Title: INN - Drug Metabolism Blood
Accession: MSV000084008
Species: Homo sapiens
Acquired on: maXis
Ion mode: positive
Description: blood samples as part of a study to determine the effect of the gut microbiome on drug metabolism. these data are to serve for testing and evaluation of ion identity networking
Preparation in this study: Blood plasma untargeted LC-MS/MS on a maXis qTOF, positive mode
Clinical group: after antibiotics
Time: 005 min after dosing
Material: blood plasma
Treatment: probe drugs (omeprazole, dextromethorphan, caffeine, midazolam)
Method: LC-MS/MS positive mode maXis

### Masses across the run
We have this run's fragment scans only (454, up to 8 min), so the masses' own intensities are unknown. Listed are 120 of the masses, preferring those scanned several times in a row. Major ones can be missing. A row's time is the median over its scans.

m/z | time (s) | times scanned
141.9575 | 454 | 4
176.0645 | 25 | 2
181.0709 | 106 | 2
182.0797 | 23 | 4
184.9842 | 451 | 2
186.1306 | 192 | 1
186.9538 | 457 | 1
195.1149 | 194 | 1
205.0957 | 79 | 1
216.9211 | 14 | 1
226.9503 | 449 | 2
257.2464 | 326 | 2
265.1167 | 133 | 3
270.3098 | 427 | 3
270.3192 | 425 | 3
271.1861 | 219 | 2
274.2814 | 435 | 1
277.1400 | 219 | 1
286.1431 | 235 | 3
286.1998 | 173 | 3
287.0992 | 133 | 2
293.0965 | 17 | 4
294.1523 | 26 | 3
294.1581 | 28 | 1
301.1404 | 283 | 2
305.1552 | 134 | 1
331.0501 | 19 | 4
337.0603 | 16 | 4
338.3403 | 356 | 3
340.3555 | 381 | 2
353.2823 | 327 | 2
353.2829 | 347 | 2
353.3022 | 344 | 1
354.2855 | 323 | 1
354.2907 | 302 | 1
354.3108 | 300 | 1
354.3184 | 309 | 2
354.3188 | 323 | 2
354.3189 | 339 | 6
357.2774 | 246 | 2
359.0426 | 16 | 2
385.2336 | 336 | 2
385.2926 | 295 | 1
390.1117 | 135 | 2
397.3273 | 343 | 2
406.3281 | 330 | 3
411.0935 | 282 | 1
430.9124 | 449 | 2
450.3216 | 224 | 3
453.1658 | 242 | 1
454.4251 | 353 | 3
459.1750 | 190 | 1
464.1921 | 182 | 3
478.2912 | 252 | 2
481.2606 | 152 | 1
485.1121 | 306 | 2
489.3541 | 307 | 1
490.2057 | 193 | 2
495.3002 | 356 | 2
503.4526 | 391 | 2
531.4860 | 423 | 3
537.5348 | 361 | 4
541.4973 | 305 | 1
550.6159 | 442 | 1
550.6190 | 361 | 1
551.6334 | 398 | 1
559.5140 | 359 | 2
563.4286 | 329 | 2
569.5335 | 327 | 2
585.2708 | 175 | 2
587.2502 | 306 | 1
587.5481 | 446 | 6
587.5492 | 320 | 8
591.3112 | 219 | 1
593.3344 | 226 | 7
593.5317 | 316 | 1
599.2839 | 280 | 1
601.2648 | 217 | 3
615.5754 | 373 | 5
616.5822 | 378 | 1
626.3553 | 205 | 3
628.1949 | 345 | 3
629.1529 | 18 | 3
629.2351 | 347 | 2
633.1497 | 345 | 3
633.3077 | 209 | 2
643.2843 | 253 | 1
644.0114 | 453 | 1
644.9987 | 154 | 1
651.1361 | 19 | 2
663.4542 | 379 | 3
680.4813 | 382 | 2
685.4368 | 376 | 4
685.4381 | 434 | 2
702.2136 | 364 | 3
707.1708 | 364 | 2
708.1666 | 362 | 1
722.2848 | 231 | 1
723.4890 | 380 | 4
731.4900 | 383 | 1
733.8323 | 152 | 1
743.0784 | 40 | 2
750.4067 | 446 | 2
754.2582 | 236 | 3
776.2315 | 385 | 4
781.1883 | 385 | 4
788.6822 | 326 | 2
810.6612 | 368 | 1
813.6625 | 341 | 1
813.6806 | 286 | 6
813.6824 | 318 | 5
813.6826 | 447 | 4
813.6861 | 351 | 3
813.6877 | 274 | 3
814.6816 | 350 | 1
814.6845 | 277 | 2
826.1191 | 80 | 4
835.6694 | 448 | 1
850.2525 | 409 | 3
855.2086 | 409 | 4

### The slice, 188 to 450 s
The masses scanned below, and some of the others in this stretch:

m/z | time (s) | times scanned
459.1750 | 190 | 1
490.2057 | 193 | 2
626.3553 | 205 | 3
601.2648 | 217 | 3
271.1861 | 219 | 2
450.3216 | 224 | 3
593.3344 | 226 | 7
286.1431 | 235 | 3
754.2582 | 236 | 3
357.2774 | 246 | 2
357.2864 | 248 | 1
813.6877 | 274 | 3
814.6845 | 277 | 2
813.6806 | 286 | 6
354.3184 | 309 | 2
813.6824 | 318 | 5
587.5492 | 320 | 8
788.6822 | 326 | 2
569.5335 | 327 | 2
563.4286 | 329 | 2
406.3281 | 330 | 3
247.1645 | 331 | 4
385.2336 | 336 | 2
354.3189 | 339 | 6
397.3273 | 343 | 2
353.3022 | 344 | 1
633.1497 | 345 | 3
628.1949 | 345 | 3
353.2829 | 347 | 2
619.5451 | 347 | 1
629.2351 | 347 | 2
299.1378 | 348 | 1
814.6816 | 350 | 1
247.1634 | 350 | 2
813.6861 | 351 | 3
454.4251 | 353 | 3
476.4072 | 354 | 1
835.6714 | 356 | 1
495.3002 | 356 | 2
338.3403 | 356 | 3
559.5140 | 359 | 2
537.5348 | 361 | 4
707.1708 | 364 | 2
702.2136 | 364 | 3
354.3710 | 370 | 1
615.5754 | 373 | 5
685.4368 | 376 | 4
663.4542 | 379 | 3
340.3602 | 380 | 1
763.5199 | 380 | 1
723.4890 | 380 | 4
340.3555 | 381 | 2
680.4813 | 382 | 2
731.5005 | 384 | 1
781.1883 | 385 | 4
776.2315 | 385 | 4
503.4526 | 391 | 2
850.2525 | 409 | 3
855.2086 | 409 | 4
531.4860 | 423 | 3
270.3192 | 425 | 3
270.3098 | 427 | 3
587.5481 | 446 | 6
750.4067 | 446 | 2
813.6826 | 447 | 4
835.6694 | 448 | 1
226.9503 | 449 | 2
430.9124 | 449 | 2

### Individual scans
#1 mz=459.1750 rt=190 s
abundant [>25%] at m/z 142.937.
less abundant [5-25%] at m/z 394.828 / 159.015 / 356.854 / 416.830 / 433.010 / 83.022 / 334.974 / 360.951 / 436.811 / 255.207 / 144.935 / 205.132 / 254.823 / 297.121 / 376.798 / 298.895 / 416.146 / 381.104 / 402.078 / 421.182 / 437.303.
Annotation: Unassigned.

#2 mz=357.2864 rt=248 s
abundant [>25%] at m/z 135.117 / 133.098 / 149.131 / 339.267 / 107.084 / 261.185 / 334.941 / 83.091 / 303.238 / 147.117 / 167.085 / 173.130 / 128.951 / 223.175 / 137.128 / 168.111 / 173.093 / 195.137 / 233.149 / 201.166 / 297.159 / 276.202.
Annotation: Ranked ion formulas (unconfirmed): C18H37N4O3+ 0.10.

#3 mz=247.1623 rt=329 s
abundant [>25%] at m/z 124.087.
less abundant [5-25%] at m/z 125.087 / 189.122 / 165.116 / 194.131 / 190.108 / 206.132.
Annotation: Best ion formula, uncertain: C11H23N2O4+. A better scan would help confirm this. Estimated probability 0.60.
Assigned peaks: 189.122 = C8H17N2O3+ (C3H6O lost); 190.108 = C8H16NO4+ (C3H7N lost)

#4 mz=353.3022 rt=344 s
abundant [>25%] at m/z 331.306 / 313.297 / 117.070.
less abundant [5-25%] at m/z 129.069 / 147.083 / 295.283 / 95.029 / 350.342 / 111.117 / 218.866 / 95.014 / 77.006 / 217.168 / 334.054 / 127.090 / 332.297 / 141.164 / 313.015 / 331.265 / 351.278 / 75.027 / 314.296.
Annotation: Low-mass fragments fit 141.164 C10H21+, 111.117 C8H15+.

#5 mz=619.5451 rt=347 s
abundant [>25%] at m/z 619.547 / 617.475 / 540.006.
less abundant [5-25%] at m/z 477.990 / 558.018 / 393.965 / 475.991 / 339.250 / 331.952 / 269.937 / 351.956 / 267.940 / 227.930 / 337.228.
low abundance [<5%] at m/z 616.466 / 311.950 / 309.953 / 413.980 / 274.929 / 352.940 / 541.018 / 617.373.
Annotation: Reads as inorganic or metal-containing ion. A better scan would help confirm this. Estimated probability 0.76.

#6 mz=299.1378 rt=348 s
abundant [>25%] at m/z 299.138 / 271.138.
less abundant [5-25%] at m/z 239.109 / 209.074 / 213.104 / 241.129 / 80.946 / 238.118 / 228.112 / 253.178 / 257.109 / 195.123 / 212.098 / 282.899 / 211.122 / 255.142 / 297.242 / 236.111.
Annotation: Composition C17H19N2O3+; not identified further. A better scan would help confirm this.

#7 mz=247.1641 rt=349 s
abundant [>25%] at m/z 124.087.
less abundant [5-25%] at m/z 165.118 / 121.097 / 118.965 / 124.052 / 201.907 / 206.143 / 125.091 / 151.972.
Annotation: Composition C12H19N6+; not identified further. A better scan would help confirm this. Estimated probability 0.94.
Assigned peaks: 124.087 = C6H10N3+

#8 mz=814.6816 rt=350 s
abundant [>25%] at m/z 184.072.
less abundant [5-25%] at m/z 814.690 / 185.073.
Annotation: Tentatively the lipid SM 42:2;O2 (C47H93N2O6P, [M+H]+). What was isolated is the M+1 isotope of that ion. Estimated probability 0.66.

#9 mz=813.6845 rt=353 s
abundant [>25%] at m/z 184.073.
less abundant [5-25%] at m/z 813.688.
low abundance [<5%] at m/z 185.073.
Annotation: Fragments are those of a sphingomyelin. Mass fits SM 42:2;O2, C47H93N2O6P, as [M+H]+.
Assigned peaks: 184.073 = C5H15NO4P+; 813.688 = C47H94N2O6P+ (precursor)

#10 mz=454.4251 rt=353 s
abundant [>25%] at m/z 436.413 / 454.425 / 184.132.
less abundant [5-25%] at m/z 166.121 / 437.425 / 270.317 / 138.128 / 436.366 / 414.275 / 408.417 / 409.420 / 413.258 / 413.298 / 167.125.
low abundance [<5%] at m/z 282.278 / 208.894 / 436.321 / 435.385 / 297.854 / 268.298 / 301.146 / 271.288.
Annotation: Tentatively 10-(octadecylamino)-10-oxodecanoic acid, CCCCCCCCCCCCCCCCCCNC(=O)CCCCCCCCC(=O)O or a related isomer (C28H55NO3, [M+H]+). Estimated probability 0.64. Class: Fatty Acyls.
Assigned peaks: 138.128 = C9H16N+; 166.121 = C10H16NO+; 184.132 = C10H18NO2+; 270.317 = C18H40N+; 282.278 = C18H36NO+; 408.417 = C27H54NO+ (CH2O2 lost); 436.413 = C28H54NO2+ (H2O lost); 454.425 = C28H56NO3+ (precursor)

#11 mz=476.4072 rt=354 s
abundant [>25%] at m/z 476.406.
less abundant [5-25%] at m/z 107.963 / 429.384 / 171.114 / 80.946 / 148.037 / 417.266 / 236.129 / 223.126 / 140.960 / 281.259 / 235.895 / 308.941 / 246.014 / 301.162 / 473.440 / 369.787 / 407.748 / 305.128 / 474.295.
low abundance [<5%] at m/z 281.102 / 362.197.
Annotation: Elutes with scan 10, and together they fit one molecule, C28H55NO3, as [M+H]+ there and [M+Na]+ here. That would make the ion C28H55NNaO3+.

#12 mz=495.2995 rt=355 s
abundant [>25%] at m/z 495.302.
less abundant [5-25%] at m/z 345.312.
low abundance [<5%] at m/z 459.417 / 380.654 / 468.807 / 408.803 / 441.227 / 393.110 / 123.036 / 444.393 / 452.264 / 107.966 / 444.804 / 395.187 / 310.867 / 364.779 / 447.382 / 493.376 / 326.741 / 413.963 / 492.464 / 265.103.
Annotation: Composition C29H45NaO3P+; not identified further. Another ion of the same compound would help confirm this.

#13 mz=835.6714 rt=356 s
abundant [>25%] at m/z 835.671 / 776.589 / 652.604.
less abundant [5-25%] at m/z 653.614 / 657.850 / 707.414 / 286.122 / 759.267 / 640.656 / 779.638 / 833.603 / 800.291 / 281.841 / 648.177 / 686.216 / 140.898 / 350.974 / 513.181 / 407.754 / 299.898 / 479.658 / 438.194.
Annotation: Elutes with scan 9, and together they fit one molecule, C47H93N2O6P, as [M+H]+ there and [M+Na]+ here. The ion is then C47H93N2NaO6P+.

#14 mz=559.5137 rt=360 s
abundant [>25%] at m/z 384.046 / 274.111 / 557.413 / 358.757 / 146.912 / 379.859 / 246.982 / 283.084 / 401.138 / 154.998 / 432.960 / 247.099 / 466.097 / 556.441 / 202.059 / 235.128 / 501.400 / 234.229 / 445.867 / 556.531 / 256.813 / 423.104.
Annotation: Composition C34H68N2NaO2+; not identified further. Another ion of the same compound would help confirm this.

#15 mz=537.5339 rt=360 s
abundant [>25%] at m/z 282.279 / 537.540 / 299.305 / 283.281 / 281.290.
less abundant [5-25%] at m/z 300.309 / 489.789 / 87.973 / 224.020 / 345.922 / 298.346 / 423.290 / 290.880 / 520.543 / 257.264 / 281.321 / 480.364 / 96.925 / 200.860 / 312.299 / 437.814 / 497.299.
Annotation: Best ion formula, uncertain: C34H69N2O2+. Estimated probability 0.53.
Chance of each structure for C34H68N2O2 [M+H]+: N-[2-(hexadecanoylamino)ethyl]hexadecanamide, CCCCCCCCCCCCCCCC(=O)NCCNC(=O)CCCCCCCCCCCCCCC (0.22); other (0.78)
Assigned peaks: 281.321 = C20H41+; 282.279 = C18H36NO+; 298.346 = C20H44N+; 299.305 = C18H39N2O+; 537.540 = C34H69N2O2+ (precursor)

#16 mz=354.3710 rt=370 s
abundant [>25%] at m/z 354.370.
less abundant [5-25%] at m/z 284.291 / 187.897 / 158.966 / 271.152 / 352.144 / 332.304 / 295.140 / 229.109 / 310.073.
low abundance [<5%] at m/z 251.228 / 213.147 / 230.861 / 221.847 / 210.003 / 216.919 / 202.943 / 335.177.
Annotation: Best ion formula, uncertain: C23H48NO+. A better scan would help confirm this.

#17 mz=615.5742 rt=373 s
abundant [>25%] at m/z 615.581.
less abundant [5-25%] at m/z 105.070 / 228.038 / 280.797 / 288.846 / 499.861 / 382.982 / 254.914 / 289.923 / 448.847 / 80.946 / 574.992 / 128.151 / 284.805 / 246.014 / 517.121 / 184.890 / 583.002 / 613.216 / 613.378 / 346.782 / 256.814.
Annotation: Best ion formula, uncertain: C38H76N2NaO2+. Another ion of the same compound would help confirm this.

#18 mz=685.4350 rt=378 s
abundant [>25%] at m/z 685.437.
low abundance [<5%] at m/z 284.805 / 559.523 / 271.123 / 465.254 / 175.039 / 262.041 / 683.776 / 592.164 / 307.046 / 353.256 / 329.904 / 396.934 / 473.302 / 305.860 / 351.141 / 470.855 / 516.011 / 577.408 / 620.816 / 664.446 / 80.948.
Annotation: Composition C42H63NaO4P+; not identified further. Another ion of the same compound would help confirm this.

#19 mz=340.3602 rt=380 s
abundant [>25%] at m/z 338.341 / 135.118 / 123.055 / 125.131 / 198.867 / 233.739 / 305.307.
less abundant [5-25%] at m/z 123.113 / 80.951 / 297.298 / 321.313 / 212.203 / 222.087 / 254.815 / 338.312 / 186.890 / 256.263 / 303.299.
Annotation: Best ion formula, uncertain: C22H46NO+. A better scan would help confirm this.

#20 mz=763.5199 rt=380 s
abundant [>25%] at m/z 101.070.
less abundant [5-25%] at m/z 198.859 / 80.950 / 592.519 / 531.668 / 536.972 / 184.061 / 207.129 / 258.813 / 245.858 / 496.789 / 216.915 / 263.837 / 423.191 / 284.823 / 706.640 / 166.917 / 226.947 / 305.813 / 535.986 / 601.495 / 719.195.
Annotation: Best ion formula, uncertain: C42H77NaO8P+. Another ion of the same compound would help confirm this. Some main peaks are unassigned, so the spectrum may be mixed.

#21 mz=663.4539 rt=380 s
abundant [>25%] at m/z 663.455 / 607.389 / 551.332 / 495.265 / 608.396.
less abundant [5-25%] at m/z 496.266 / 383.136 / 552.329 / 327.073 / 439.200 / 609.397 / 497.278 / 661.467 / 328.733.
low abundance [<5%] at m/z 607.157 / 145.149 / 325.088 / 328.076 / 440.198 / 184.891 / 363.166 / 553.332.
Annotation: Level 3: C42H63O4P | [M+H]+ | Tris(2,4-di-tert-butylphenyl)phosphate or isomer | CC(C)(C)c1ccc(OP(=O)(Oc2ccc(C(C)(C)C)cc2C(C)(C)C)Oc2ccc(C(C)(C)C)cc2C(C)(C)C)c(C(C)(C)C)c1.
Assigned peaks: 383.136 = C22H24O4P+; 439.200 = C26H32O4P+; 495.265 = C30H40O4P+; 497.278 = C30H42O4P+; 551.332 = C34H48O4P+; 607.389 = C38H56O4P+ (C4H8 lost); 663.455 = C42H64O4P+ (precursor)

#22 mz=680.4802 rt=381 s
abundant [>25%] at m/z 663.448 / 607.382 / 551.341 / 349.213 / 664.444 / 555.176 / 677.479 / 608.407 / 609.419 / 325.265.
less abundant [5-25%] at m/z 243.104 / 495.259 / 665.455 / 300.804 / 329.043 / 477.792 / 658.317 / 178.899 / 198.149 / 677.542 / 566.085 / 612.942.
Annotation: Comes out with scan 21, and the two masses fit one molecule, C42H63O4P, as [M+H]+ there and [M+NH4]+ here. That would make the ion C42H67NO4P+.

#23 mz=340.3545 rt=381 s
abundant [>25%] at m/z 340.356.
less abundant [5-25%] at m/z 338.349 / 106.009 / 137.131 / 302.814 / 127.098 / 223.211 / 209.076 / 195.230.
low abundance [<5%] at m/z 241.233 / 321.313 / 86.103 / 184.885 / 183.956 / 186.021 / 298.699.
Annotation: Best ion formula, uncertain: C22H46NO+. A better scan would help confirm this.

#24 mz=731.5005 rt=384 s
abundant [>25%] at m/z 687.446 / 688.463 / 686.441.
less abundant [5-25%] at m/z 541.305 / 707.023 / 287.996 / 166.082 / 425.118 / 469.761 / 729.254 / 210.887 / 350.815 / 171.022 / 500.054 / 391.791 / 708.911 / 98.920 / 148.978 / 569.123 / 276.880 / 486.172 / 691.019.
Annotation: Best ion formula, uncertain: C41H73NaO7P+. Another ion of the same compound would help confirm this. Some main peaks are unassigned, so the spectrum may be mixed.

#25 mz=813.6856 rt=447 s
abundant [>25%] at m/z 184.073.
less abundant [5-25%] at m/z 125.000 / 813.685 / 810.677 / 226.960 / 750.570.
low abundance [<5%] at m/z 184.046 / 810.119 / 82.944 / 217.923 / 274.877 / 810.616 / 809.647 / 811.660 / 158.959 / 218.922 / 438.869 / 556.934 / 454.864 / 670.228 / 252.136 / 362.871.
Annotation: [M+H]+ of SM 42:2;O2, C47H93N2O6P (rule-based lipid annotation).
Assigned peaks: 125.000 = C2H6O4P+; 184.073 = C5H15NO4P+; 813.685 = C47H94N2O6P+ (precursor)

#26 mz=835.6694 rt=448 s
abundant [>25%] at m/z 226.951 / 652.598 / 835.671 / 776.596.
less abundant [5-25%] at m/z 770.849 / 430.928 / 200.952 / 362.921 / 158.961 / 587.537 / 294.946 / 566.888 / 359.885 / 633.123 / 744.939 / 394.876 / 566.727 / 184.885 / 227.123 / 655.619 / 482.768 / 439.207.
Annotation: Elutes with scan 25, and the two masses fit one molecule, C47H93N2O6P, as [M+H]+ there and [M+Na]+ here. That would make the ion C47H93N2NaO6P+.

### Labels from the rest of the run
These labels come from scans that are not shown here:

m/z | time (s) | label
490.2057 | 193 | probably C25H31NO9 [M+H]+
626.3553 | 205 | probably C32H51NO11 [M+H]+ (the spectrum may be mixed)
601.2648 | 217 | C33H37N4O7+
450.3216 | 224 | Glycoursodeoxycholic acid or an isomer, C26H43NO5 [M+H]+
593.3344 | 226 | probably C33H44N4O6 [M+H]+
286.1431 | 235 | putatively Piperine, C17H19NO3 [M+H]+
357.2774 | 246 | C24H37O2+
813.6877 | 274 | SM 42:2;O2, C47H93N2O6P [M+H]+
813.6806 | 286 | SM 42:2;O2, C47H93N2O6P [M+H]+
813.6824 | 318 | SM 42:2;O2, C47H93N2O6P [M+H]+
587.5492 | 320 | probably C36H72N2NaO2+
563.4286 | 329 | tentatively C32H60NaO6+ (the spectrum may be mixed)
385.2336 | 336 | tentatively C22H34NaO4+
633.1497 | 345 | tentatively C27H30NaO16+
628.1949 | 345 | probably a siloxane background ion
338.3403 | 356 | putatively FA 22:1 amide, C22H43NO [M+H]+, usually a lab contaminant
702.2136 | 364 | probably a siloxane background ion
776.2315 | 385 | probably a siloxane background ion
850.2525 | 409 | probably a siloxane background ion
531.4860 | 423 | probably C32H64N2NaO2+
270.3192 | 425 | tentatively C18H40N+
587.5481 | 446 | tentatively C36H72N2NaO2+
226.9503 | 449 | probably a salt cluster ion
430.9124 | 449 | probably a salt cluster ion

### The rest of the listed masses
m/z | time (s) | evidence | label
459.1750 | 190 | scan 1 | unlabelled
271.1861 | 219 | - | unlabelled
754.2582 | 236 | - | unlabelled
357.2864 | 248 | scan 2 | unlabelled
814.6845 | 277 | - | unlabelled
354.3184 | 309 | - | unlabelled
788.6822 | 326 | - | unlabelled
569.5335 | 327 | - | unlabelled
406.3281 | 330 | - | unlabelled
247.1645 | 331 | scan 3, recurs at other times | tentatively C11H23N2O4+ (perhaps background, or a peak's tail)
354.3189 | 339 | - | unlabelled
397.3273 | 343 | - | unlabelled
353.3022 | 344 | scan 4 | unlabelled
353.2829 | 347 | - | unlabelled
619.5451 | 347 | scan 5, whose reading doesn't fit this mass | unlabelled
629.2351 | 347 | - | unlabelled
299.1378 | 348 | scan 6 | probably C17H19N2O3+
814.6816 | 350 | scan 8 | perhaps an isotope peak of C47H94N2O6P+
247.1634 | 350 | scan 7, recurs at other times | probably C12H19N6+ (perhaps background, or a peak's tail)
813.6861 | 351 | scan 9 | SM 42:2;O2, C47H93N2O6P [M+H]+
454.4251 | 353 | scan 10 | tentatively 10-(octadecylamino)-10-oxodecanoic acid or an isomer, C28H55NO3 [M+H]+, usually a lab contaminant
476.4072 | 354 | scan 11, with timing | probably [M+Na]+ of the molecule that gives 454.4251 (tentatively 10-(octadecylamino)-10-oxodecanoic acid or an isomer), usually a lab contaminant
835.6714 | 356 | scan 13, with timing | probably [M+Na]+ of the molecule that gives 813.6861 (SM 42:2;O2)
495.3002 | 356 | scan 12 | probably C29H45NaO3P+
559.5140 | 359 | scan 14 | probably C34H68N2NaO2+
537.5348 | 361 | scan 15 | tentatively C34H69N2O2+
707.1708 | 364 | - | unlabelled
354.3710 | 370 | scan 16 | tentatively C23H48NO+
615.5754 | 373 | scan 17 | tentatively C38H76N2NaO2+
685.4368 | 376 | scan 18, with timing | probably [M+Na]+ of the molecule that gives 663.4542 (tentatively Tris(2,4-di-tert-butylphenyl)phosphate or an isomer), usually a lab contaminant
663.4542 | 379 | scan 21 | tentatively Tris(2,4-di-tert-butylphenyl)phosphate or an isomer, C42H63O4P [M+H]+, usually a lab contaminant
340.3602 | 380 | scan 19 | tentatively C22H46NO+
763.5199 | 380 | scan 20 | tentatively C42H77NaO8P+ (the spectrum may be mixed)
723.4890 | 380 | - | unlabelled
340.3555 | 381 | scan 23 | tentatively C22H46NO+
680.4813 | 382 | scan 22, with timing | probably [M+NH4]+ of the molecule that gives 663.4542 (tentatively Tris(2,4-di-tert-butylphenyl)phosphate or an isomer), usually a lab contaminant
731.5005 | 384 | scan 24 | tentatively C41H73NaO7P+ (the spectrum may be mixed)
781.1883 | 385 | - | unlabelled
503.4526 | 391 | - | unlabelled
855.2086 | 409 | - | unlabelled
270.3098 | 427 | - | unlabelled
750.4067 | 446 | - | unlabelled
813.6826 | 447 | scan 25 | SM 42:2;O2, C47H93N2O6P [M+H]+
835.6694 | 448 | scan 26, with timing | probably [M+Na]+ of the molecule that gives 813.6826 (SM 42:2;O2)

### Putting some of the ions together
- At 351 s, 2 masses probably come from one molecule, SM 42:2;O2 (C47H93N2O6P): 813.6861 [M+H]+ and 835.6714 [M+Na]+.
- At 353 s, 2 masses probably come from one molecule, tentatively 10-(octadecylamino)-10-oxodecanoic acid or an isomer (C28H55NO3), usually a lab contaminant: 454.4251 [M+H]+ and 476.4072 [M+Na]+.
- At 379 s, 3 masses probably come from one molecule, tentatively Tris(2,4-di-tert-butylphenyl)phosphate or an isomer (C42H63O4P), usually a lab contaminant: 663.4542 [M+H]+, 685.4368 [M+Na]+ and 680.4813 [M+NH4]+.
- At 447 s, 2 masses probably come from one molecule, SM 42:2;O2 (C47H93N2O6P): 813.6826 [M+H]+ and 835.6694 [M+Na]+.